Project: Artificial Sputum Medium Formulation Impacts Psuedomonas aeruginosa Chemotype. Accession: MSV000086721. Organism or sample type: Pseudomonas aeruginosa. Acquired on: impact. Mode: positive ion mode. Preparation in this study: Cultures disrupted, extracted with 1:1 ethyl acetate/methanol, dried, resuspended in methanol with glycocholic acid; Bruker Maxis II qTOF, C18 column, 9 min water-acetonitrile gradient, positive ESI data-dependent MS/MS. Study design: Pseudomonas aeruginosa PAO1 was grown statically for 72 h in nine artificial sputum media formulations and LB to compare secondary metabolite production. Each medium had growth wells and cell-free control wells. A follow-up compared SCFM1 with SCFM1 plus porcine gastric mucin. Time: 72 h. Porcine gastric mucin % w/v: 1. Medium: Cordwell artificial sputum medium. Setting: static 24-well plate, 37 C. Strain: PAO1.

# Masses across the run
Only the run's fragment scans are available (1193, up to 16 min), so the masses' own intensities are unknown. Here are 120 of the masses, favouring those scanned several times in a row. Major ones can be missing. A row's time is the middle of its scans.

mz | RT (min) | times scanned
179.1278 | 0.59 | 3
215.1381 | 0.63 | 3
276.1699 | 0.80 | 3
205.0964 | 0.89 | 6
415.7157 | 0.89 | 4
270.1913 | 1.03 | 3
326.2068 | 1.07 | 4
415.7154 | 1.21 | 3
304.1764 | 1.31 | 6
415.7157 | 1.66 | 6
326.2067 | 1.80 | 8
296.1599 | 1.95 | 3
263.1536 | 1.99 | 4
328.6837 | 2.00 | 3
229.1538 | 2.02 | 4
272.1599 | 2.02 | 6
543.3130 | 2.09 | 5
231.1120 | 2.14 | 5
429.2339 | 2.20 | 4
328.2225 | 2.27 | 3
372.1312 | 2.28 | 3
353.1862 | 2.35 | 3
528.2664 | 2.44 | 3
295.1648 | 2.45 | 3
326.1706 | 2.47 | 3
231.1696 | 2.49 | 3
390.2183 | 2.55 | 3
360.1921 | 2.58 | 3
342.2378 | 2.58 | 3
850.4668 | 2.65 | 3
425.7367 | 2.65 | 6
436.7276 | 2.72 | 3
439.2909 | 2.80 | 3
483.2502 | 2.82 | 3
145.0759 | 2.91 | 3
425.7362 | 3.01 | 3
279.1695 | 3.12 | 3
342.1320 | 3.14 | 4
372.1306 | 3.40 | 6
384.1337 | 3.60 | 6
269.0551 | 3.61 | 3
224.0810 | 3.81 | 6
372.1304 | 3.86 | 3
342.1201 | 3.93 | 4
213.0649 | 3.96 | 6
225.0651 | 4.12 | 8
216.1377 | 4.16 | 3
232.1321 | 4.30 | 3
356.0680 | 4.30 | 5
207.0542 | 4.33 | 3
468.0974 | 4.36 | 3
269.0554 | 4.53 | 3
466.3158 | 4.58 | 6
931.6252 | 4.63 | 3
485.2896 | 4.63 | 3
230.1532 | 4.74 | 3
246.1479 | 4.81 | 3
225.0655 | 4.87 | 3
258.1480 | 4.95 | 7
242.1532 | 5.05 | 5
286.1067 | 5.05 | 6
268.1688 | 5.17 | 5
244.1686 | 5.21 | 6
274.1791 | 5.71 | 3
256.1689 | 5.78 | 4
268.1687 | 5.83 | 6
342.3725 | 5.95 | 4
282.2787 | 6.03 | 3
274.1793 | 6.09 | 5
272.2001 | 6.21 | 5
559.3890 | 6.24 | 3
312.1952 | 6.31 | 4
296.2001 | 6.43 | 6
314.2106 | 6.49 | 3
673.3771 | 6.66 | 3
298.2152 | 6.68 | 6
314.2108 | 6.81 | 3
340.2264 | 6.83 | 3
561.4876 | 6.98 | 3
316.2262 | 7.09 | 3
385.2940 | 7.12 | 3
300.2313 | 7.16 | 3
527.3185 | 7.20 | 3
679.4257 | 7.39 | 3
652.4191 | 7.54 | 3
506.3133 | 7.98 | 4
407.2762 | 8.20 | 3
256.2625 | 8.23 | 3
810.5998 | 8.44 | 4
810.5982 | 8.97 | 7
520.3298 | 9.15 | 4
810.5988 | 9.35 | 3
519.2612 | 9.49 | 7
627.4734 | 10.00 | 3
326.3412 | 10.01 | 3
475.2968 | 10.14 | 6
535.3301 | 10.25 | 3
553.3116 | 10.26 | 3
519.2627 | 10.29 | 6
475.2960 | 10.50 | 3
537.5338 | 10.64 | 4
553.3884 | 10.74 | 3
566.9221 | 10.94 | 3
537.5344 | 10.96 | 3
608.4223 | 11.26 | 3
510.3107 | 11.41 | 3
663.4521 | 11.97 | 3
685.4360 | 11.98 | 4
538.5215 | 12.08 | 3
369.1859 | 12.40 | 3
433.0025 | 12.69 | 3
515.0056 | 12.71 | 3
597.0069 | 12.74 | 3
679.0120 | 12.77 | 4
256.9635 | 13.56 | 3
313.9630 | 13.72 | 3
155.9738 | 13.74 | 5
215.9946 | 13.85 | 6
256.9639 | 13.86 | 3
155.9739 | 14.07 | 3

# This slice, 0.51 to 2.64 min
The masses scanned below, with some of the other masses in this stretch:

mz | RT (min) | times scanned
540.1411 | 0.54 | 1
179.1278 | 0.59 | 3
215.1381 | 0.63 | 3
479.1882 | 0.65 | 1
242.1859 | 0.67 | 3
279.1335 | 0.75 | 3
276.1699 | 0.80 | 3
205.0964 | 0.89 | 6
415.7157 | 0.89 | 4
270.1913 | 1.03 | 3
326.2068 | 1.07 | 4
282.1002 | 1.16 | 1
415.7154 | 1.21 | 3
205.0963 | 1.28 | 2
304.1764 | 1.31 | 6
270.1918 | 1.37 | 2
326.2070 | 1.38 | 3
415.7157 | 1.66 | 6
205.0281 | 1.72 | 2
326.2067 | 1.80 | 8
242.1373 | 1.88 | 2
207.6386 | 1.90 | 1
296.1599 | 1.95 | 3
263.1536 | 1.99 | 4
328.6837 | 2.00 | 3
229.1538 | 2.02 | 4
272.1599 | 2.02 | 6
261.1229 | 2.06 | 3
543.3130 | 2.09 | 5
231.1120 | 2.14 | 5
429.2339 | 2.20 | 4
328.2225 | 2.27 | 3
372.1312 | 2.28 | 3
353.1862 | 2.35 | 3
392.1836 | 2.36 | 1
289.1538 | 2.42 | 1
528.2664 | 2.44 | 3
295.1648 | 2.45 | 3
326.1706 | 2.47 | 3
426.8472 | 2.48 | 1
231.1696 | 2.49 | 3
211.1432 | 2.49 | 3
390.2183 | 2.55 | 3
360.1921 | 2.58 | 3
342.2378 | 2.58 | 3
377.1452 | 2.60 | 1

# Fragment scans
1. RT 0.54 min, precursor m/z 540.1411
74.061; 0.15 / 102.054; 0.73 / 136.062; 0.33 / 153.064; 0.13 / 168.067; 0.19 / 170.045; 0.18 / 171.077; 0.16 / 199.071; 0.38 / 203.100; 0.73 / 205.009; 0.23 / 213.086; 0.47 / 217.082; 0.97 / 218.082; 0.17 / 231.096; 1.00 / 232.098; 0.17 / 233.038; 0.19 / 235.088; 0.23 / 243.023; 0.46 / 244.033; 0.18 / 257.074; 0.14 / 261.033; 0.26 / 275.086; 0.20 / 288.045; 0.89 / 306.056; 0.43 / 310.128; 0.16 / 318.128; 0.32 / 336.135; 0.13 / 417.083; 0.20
Small ions: 102.054 C4H8NO2+. No formula scored well. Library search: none.

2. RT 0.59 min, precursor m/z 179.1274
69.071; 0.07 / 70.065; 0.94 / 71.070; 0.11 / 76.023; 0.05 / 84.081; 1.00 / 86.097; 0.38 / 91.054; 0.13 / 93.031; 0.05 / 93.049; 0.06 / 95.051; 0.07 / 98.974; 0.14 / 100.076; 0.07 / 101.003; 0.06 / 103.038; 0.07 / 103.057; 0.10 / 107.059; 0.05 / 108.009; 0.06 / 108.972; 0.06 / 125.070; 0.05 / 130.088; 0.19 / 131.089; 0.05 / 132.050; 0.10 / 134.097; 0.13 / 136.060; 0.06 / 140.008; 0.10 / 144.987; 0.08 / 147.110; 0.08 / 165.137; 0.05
Small ions: 107.059 C6H7N2+, 100.076 C5H10NO+, 86.097 C5H12N+, 84.081 C5H10N+, 70.065 C4H8N+. No formula scored well. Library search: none.

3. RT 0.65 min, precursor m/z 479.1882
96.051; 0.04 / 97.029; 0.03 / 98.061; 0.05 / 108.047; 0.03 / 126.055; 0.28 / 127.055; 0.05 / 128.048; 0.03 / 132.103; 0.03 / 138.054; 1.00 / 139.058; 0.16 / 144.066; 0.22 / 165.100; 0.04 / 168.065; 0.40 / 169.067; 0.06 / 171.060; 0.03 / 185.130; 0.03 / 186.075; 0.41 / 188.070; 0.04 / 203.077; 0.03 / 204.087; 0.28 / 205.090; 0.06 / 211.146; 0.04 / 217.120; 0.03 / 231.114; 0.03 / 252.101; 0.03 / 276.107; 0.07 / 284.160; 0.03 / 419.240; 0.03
[M+H-H2O]+ of C19H32N2O13; probably (NAG)(NAM)-None, CC(=O)NC1C(OC2C(CO)OC(O)C(NC(C)=O)C2OC(C)C(=O)O)OC(CO)C(O)C1O or a near isomer. Confidence 0.78. Class: Organooxygen compounds.
Structure candidates, most likely first:
  (NAG)(NAM)-None, CC(=O)NC1C(OC2C(CO)OC(O)C(NC(C)=O)C2OC(C)C(=O)O)OC(CO)C(O)C1O as [M+H-H2O]+ (0.46)
  (NAG)(anNAM)-None, CC(=O)NC1C(OC2C3COC(O3)C(NC(C)=O)C2OC(C)C(=O)O)OC(CO)C(O)C1O as [M+H]+ (0.07)
  beta-MurNAc-(1->4)-GlcpNAc, CC(=O)NC1C(O)OC(CO)C(OC2OC(CO)C(O)C(OC(C)C(=O)O)C2NC(C)=O)C1O as [M+H-H2O]+ (0.07)
  CC(=O)NC1C(OC(=O)C(C)OC2C(O)C(CO)OC(O)C2NC(C)=O)OC(CO)C(O)C1O as [M+H-H2O]+ (0.03)
  none of these (0.37)
Assigned peaks:
  98.061: C5H8NO+
  126.055: C6H8NO2+
  138.054: C7H8NO2+
  144.066: C6H10NO3+
  168.065: C8H10NO3+
  186.075: C8H12NO4+
  204.087: C8H14NO5+
  276.107: C11H18NO7+

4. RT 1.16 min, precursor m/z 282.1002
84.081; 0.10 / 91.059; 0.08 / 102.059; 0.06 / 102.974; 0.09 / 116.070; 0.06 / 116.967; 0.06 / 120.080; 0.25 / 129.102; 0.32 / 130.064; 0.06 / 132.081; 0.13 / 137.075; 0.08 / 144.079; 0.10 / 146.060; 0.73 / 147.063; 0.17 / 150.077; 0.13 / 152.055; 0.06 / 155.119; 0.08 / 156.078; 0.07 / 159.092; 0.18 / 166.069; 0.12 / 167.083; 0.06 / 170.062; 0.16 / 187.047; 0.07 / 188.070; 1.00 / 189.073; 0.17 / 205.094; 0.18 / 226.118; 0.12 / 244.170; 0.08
Small ions: 132.081 C9H10N+, 130.064 C9H8N+, 120.080 C8H10N+, 116.070 C5H10NO2+, 84.081 C5H10N+. No formula scored well. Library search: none.

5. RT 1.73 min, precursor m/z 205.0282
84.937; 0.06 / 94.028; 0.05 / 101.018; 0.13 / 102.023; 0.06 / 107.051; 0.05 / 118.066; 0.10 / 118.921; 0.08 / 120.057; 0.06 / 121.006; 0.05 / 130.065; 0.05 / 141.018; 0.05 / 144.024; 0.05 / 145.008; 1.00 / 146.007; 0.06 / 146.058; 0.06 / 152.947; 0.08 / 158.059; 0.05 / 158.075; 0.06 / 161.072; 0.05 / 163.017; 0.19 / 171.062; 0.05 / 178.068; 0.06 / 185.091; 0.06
Ion formula probably C14H5O2+. May be an in-source fragment.

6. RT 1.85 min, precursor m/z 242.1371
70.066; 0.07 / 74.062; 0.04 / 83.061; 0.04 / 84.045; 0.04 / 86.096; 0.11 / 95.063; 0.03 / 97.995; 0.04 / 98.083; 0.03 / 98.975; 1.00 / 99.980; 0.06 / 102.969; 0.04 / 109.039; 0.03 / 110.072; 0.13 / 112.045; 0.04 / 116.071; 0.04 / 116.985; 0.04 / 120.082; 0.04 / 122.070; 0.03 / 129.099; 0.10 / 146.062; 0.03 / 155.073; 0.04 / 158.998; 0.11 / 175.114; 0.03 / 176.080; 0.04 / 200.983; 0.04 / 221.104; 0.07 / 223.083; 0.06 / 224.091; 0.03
Small ions: 86.096 C5H12N+, 70.066 C4H8N+. No formula scored well. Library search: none.

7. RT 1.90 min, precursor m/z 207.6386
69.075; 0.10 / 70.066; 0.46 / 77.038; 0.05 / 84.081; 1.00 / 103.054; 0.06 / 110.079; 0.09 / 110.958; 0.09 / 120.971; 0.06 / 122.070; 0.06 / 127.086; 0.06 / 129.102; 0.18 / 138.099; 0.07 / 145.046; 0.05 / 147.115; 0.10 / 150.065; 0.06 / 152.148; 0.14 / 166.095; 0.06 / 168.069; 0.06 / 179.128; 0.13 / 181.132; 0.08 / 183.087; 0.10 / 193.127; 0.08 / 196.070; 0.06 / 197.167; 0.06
No formula scored well. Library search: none.

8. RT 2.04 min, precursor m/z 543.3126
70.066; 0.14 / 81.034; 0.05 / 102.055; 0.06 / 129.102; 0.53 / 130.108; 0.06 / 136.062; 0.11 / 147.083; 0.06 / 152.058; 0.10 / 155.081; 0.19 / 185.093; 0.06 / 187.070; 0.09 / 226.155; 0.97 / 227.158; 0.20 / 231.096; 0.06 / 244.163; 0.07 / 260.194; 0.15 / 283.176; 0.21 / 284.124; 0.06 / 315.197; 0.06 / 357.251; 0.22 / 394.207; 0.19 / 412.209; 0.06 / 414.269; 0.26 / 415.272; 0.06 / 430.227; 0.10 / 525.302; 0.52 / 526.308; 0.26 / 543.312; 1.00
Precursor loses H2O to 525.302, C5H7NO3 to 414.269. Small ions: 129.102 C6H13N2O+, 102.055 C4H8NO2+, 81.034 C5H5O+, 70.066 C4H8N+. Formula candidates: C24H43N6O8+, score 0.09. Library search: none.

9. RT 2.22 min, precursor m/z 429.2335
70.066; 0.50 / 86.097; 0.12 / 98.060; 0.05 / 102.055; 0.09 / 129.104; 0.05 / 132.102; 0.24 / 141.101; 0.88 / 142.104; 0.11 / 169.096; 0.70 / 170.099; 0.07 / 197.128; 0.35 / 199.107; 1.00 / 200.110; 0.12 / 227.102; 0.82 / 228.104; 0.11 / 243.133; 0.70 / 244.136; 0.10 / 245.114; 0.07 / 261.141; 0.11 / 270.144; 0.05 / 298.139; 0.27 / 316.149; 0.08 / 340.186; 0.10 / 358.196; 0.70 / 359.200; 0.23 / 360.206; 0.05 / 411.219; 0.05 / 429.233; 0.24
Ion C19H33N4O7+, likely [M+H]+ of C19H32N4O7; structure open. Confidence 0.91. Class: Polypeptides.
Structure candidates for C19H32N4O7 [M+H]+, most likely first:
  CC(C)CC(NC(=O)C(CCC(=O)O)NC(=O)C1CCCN1C(=O)C(C)N)C(=O)O (in silico) (0.10)
  CCC(C)C(NC(=O)C(CCC(=O)O)NC(=O)C1CCCN1C(=O)C(C)N)C(=O)O (in silico) (0.06)
  none of these (0.84)
Assigned peaks:
  70.066: C4H8N+
  86.097: C5H12N+
  98.060: C5H8NO+
  102.055: C4H8NO2+
  132.102: C6H14NO2+
  141.101: C7H13N2O+
  169.096: C8H13N2O2+
  197.128: C10H17N2O2+
  199.107: C9H15N2O3+
  227.102: C10H15N2O4+
  243.133: C11H19N2O4+
  270.144: C12H20N3O4+
  298.139: C13H20N3O5+
  316.149: C13H22N3O6+
  340.186: C16H26N3O5+ (C3H7NO2 lost)
  358.196: C16H28N3O6+ (C3H5NO lost)
  429.233: C19H33N4O7+ (precursor)

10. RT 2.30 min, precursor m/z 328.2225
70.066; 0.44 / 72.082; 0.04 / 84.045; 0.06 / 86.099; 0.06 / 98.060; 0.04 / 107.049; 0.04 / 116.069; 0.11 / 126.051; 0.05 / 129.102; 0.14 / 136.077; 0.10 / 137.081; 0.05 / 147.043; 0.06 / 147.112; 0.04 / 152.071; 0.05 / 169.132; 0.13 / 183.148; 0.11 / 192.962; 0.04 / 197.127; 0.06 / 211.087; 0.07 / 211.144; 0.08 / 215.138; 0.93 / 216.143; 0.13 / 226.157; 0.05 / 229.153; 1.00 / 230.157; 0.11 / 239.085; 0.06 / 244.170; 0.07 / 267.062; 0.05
[M+H]+ of C16H29N3O4; a weak lead is CCC(C)C(NC(=O)C1CCCN1C(=O)C(N)C(C)C)C(=O)O or something close to it. Confidence 0.52.
Structure candidates for C16H29N3O4 [M+H]+, most likely first:
  CCC(C)C(NC(=O)C1CCCN1C(=O)C(N)C(C)C)C(=O)O (0.32)
  Diprotin B, CC(C)CC(NC(=O)C1CCCN1C(=O)C(N)C(C)C)C(=O)O (0.21)
  Ile-Pro-Val, CCC(C)C(N)C(=O)N1CCCC1C(=O)NC(C(=O)O)C(C)C (0.04)
  none of these (0.43)
Assigned peaks:
  70.066: C4H8N+
  84.045: C4H6NO+
  98.060: C5H8NO+
  107.049: C7H7O+
  116.069: C5H10NO2+
  129.102: C6H13N2O+
  137.081: C5H13O4+
  147.112: C6H15N2O2+
  183.148: C10H19N2O+
  197.127: C10H17N2O2+
  211.144: C11H19N2O2+
  215.138: C10H19N2O3+
  229.153: C11H21N2O3+ (C5H9NO lost)

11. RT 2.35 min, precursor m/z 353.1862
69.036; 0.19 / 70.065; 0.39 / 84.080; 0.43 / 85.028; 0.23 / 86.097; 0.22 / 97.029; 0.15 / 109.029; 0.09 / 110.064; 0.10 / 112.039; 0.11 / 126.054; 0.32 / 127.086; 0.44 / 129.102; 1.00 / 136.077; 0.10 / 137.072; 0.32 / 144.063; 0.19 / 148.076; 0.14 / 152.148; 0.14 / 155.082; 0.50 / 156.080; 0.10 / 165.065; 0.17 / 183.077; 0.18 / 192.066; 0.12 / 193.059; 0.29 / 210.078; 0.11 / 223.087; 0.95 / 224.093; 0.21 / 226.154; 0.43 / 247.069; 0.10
Small ions: 156.080 C11H10N+, 112.039 C5H6NO2+, 85.028 C4H5O2+, 84.080 C5H10N+, 70.065 C4H8N+. No formula scored well. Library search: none.

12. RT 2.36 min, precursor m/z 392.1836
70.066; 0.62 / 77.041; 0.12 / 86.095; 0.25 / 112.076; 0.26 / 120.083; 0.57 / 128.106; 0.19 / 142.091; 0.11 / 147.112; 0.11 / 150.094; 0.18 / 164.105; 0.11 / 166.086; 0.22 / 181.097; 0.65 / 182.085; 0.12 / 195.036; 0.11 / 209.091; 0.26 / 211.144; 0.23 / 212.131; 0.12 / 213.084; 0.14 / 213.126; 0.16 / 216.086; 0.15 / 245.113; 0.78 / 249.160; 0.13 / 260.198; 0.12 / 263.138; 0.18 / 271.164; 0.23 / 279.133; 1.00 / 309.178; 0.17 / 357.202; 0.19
Small ions: 147.112 C6H15N2O2+, 112.076 C6H10NO+, 70.066 C4H8N+. Formula candidates: C16H30N3O6S+, score 0.15. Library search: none.

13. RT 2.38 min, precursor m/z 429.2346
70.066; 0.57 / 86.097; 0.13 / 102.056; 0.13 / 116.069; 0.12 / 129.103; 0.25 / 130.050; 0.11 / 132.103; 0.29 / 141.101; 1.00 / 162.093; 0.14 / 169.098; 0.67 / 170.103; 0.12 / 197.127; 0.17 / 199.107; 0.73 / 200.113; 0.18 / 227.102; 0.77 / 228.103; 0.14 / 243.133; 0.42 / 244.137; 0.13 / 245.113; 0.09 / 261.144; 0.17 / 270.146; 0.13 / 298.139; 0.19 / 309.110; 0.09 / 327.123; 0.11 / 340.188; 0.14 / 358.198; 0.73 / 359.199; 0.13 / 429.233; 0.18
Ion C19H33N4O7+, likely [M+H]+ of C19H32N4O7; structure open. Confidence 0.89. Class: Polypeptides.
Structure candidates for C19H32N4O7 [M+H]+, most likely first:
  CC(C)CC(NC(=O)C(CCC(=O)O)NC(=O)C1CCCN1C(=O)C(C)N)C(=O)O (in silico) (0.10)
  CCC(C)C(NC(=O)C(CCC(=O)O)NC(=O)C1CCCN1C(=O)C(C)N)C(=O)O (in silico) (0.06)
  none of these (0.84)
Assigned peaks:
  70.066: C4H8N+
  86.097: C5H12N+
  102.056: C4H8NO2+
  130.050: C5H8NO3+
  141.101: C7H13N2O+
  169.098: C8H13N2O2+
  197.127: C10H17N2O2+
  199.107: C9H15N2O3+
  227.102: C10H15N2O4+
  243.133: C11H19N2O4+
  245.113: C10H17N2O5+
  261.144: C11H21N2O5+
  270.146: C17H20NO2+
  298.139: C13H20N3O5+
  429.233: C19H33N4O7+ (precursor)

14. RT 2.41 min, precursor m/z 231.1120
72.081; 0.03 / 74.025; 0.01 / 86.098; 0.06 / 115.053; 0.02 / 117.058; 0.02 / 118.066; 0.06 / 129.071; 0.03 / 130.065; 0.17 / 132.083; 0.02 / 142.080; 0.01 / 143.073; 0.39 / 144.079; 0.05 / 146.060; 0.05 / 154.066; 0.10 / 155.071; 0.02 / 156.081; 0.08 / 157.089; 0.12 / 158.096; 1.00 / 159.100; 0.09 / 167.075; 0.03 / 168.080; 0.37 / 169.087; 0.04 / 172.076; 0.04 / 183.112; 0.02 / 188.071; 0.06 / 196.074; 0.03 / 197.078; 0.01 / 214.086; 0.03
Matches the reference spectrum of Tetrahydroharman-3-carboxylic acid. Formula C13H14N2O2, ion [M+H]+, structure CC1NC(C(=O)O)Cc2c1[nH]c1ccccc21. Regioisomers cannot be ruled out by MS2. Belongs to Alkaloids and derivatives > Harmala alkaloids.
Assigned peaks:
  118.066: C8H8N+
  130.065: C9H8N+ indolylmethyl (quinolinium)
  143.073: C10H9N+•
  146.060: C9H8NO+ (C4H7NO lost)
  156.081: C11H10N+ (C2H5NO2 lost)
  158.096: C11H12N+ (C2H3NO2 lost)
  168.080: C12H10N+ (CH5NO2 lost)
  188.071: C11H10NO2+ (C2H5N lost)
  196.074: C13H10NO+ (H2O + NH3 lost)
  214.086: C13H12NO2+ (NH3 lost)

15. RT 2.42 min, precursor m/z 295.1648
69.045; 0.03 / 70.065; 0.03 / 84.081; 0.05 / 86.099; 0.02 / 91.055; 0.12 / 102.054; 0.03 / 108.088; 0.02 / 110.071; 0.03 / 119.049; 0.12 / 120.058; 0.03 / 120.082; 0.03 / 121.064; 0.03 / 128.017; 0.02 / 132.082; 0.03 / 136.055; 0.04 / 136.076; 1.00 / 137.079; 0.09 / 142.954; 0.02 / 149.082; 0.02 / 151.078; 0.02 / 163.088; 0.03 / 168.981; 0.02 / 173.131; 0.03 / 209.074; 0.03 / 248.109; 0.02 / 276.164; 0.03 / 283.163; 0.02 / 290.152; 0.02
[M+H]+ of C15H22N2O4: H-Tyr-Leu-OH, CC(C)CC(NC(=O)C(N)Cc1ccc(O)cc1)C(=O)O, or an isomer much like it. Confidence 0.90. Class: Carboxylic acids and derivatives.
Structure candidates for C15H22N2O4 [M+H]+, most likely first:
  H-Tyr-Leu-OH, CC(C)CC(NC(=O)C(N)Cc1ccc(O)cc1)C(=O)O (0.38)
  H-Tyr-Ile-OH, CCC(C)C(NC(=O)C(N)Cc1ccc(O)cc1)C(=O)O (0.09)
  none of these (0.53)
Assigned peaks:
  84.081: C5H10N+
  119.049: C8H7O+
  136.076: C8H10NO+

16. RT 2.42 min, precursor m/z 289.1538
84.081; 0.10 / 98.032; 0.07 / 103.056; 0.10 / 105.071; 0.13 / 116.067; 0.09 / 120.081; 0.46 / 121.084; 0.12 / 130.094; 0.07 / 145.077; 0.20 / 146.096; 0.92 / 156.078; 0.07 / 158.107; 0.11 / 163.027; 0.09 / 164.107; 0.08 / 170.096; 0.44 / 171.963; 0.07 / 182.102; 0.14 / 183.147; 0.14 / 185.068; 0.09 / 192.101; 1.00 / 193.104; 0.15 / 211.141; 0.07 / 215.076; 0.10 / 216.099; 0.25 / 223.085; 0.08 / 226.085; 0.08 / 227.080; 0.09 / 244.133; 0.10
Ion C16H21N2O3+, likely [M+H]+ of C16H20N2O3; structure open. Confidence 0.85.
Assigned peaks:
  84.081: C5H10N+
  120.081: C8H10N+
  146.096: C10H12N+
  164.107: C10H14NO+
  170.096: C12H12N+
  192.101: C11H14NO2+ (C5H7NO lost)
  223.085: C14H11N2O+
  226.085: C14H12NO2+
  227.080: C13H11N2O2+
  244.133: C15H18NO2+ (CH3NO lost)

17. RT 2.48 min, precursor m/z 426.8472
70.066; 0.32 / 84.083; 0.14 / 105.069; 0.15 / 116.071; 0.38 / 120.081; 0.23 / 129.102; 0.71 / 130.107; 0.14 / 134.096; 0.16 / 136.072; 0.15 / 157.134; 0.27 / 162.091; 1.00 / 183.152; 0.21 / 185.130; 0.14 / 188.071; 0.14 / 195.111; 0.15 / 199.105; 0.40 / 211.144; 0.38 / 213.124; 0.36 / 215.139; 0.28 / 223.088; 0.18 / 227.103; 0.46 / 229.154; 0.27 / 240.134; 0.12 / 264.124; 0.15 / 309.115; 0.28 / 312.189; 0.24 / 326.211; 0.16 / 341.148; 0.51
Small ions: 157.134 C8H17N2O+, 134.096 C9H12N+, 120.081 C8H10N+, 116.071 C5H10NO2+, 105.069 C8H9+, 70.066 C4H8N+. No formula scored well. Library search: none.

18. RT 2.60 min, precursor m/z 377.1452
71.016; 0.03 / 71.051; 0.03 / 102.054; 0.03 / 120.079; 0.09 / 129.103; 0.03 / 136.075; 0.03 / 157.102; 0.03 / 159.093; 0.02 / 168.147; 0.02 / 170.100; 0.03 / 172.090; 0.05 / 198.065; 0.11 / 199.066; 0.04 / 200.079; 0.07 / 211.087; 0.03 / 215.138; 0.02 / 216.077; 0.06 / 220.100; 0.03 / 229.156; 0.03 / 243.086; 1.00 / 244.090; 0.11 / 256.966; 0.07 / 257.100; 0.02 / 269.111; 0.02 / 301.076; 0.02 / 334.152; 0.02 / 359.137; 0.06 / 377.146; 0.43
[M+H]+ of C17H20N4O6; best candidate, uncertain: Riboflavin, Cc1cc2nc3c(=O)[nH]c(=O)nc-3n(CC(O)C(O)C(O)CO)c2cc1C. Confidence 0.56. Class: Pteridines and derivatives.
Structure candidates for C17H20N4O6 [M+H]+, most likely first:
  Riboflavin, Cc1cc2nc3c(=O)[nH]c(=O)nc-3n(CC(O)C(O)C(O)CO)c2cc1C (0.56)
  Cc1ccc2c(nc3c(=O)[nH]c(=O)nc-3n2CC(O)C(O)C(O)CO)c1C (0.06)
  none of these (0.38)
Assigned peaks:
  198.065: C11H8N3O+
  216.077: C11H10N3O2+
  377.146: C17H21N4O6+ (precursor)

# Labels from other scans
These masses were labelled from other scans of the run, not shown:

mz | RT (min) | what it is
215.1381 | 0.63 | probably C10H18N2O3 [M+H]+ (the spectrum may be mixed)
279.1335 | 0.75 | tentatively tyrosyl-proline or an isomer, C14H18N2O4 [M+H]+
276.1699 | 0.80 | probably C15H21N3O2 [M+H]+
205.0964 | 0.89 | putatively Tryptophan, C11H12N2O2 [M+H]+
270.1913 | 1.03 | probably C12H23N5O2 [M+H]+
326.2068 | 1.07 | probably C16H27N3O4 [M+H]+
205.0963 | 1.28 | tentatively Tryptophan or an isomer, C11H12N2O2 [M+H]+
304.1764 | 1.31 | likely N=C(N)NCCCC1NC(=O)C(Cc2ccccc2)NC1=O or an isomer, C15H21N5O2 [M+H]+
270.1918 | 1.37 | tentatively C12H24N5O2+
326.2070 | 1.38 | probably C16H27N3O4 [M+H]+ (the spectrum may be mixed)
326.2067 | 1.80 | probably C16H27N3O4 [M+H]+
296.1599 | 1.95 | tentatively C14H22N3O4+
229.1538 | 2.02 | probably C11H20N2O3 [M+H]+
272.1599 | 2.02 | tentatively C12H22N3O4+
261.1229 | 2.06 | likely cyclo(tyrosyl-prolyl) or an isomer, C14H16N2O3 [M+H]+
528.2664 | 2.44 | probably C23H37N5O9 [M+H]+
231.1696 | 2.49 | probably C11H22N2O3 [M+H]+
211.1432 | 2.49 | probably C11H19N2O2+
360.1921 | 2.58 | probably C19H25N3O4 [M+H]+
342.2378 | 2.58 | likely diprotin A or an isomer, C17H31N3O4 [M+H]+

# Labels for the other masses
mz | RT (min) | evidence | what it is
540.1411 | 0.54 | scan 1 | unknown
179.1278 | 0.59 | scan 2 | unknown
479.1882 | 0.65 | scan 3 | likely (NAG)(NAM)-None or an isomer, C19H32N2O13 [M+H-H2O]+
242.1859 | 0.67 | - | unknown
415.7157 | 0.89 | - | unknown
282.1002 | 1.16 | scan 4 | unknown
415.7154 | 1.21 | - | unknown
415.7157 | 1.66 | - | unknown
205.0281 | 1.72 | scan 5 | tentatively C14H5O2+
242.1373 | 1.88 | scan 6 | unknown
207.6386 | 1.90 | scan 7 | unknown
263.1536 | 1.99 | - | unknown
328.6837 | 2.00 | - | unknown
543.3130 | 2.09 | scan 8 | unknown
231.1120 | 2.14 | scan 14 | putatively Tetrahydroharman-3-carboxylic acid, C13H14N2O2 [M+H]+
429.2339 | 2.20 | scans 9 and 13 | probably C19H32N4O7 [M+H]+
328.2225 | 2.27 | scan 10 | tentatively CCC(C)C(NC(=O)C1CCCN1C(=O)C(N)C(C)C)C(=O)O or an isomer, C16H29N3O4 [M+H]+
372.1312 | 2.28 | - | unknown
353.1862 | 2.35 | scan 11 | unknown
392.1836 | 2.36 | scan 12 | unknown
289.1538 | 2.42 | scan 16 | probably C16H20N2O3 [M+H]+
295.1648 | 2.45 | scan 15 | H-Tyr-Leu-OH or an isomer, C15H22N2O4 [M+H]+
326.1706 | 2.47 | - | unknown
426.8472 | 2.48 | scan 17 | unknown
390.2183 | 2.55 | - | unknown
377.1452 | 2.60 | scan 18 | tentatively Riboflavin, C17H20N4O6 [M+H]+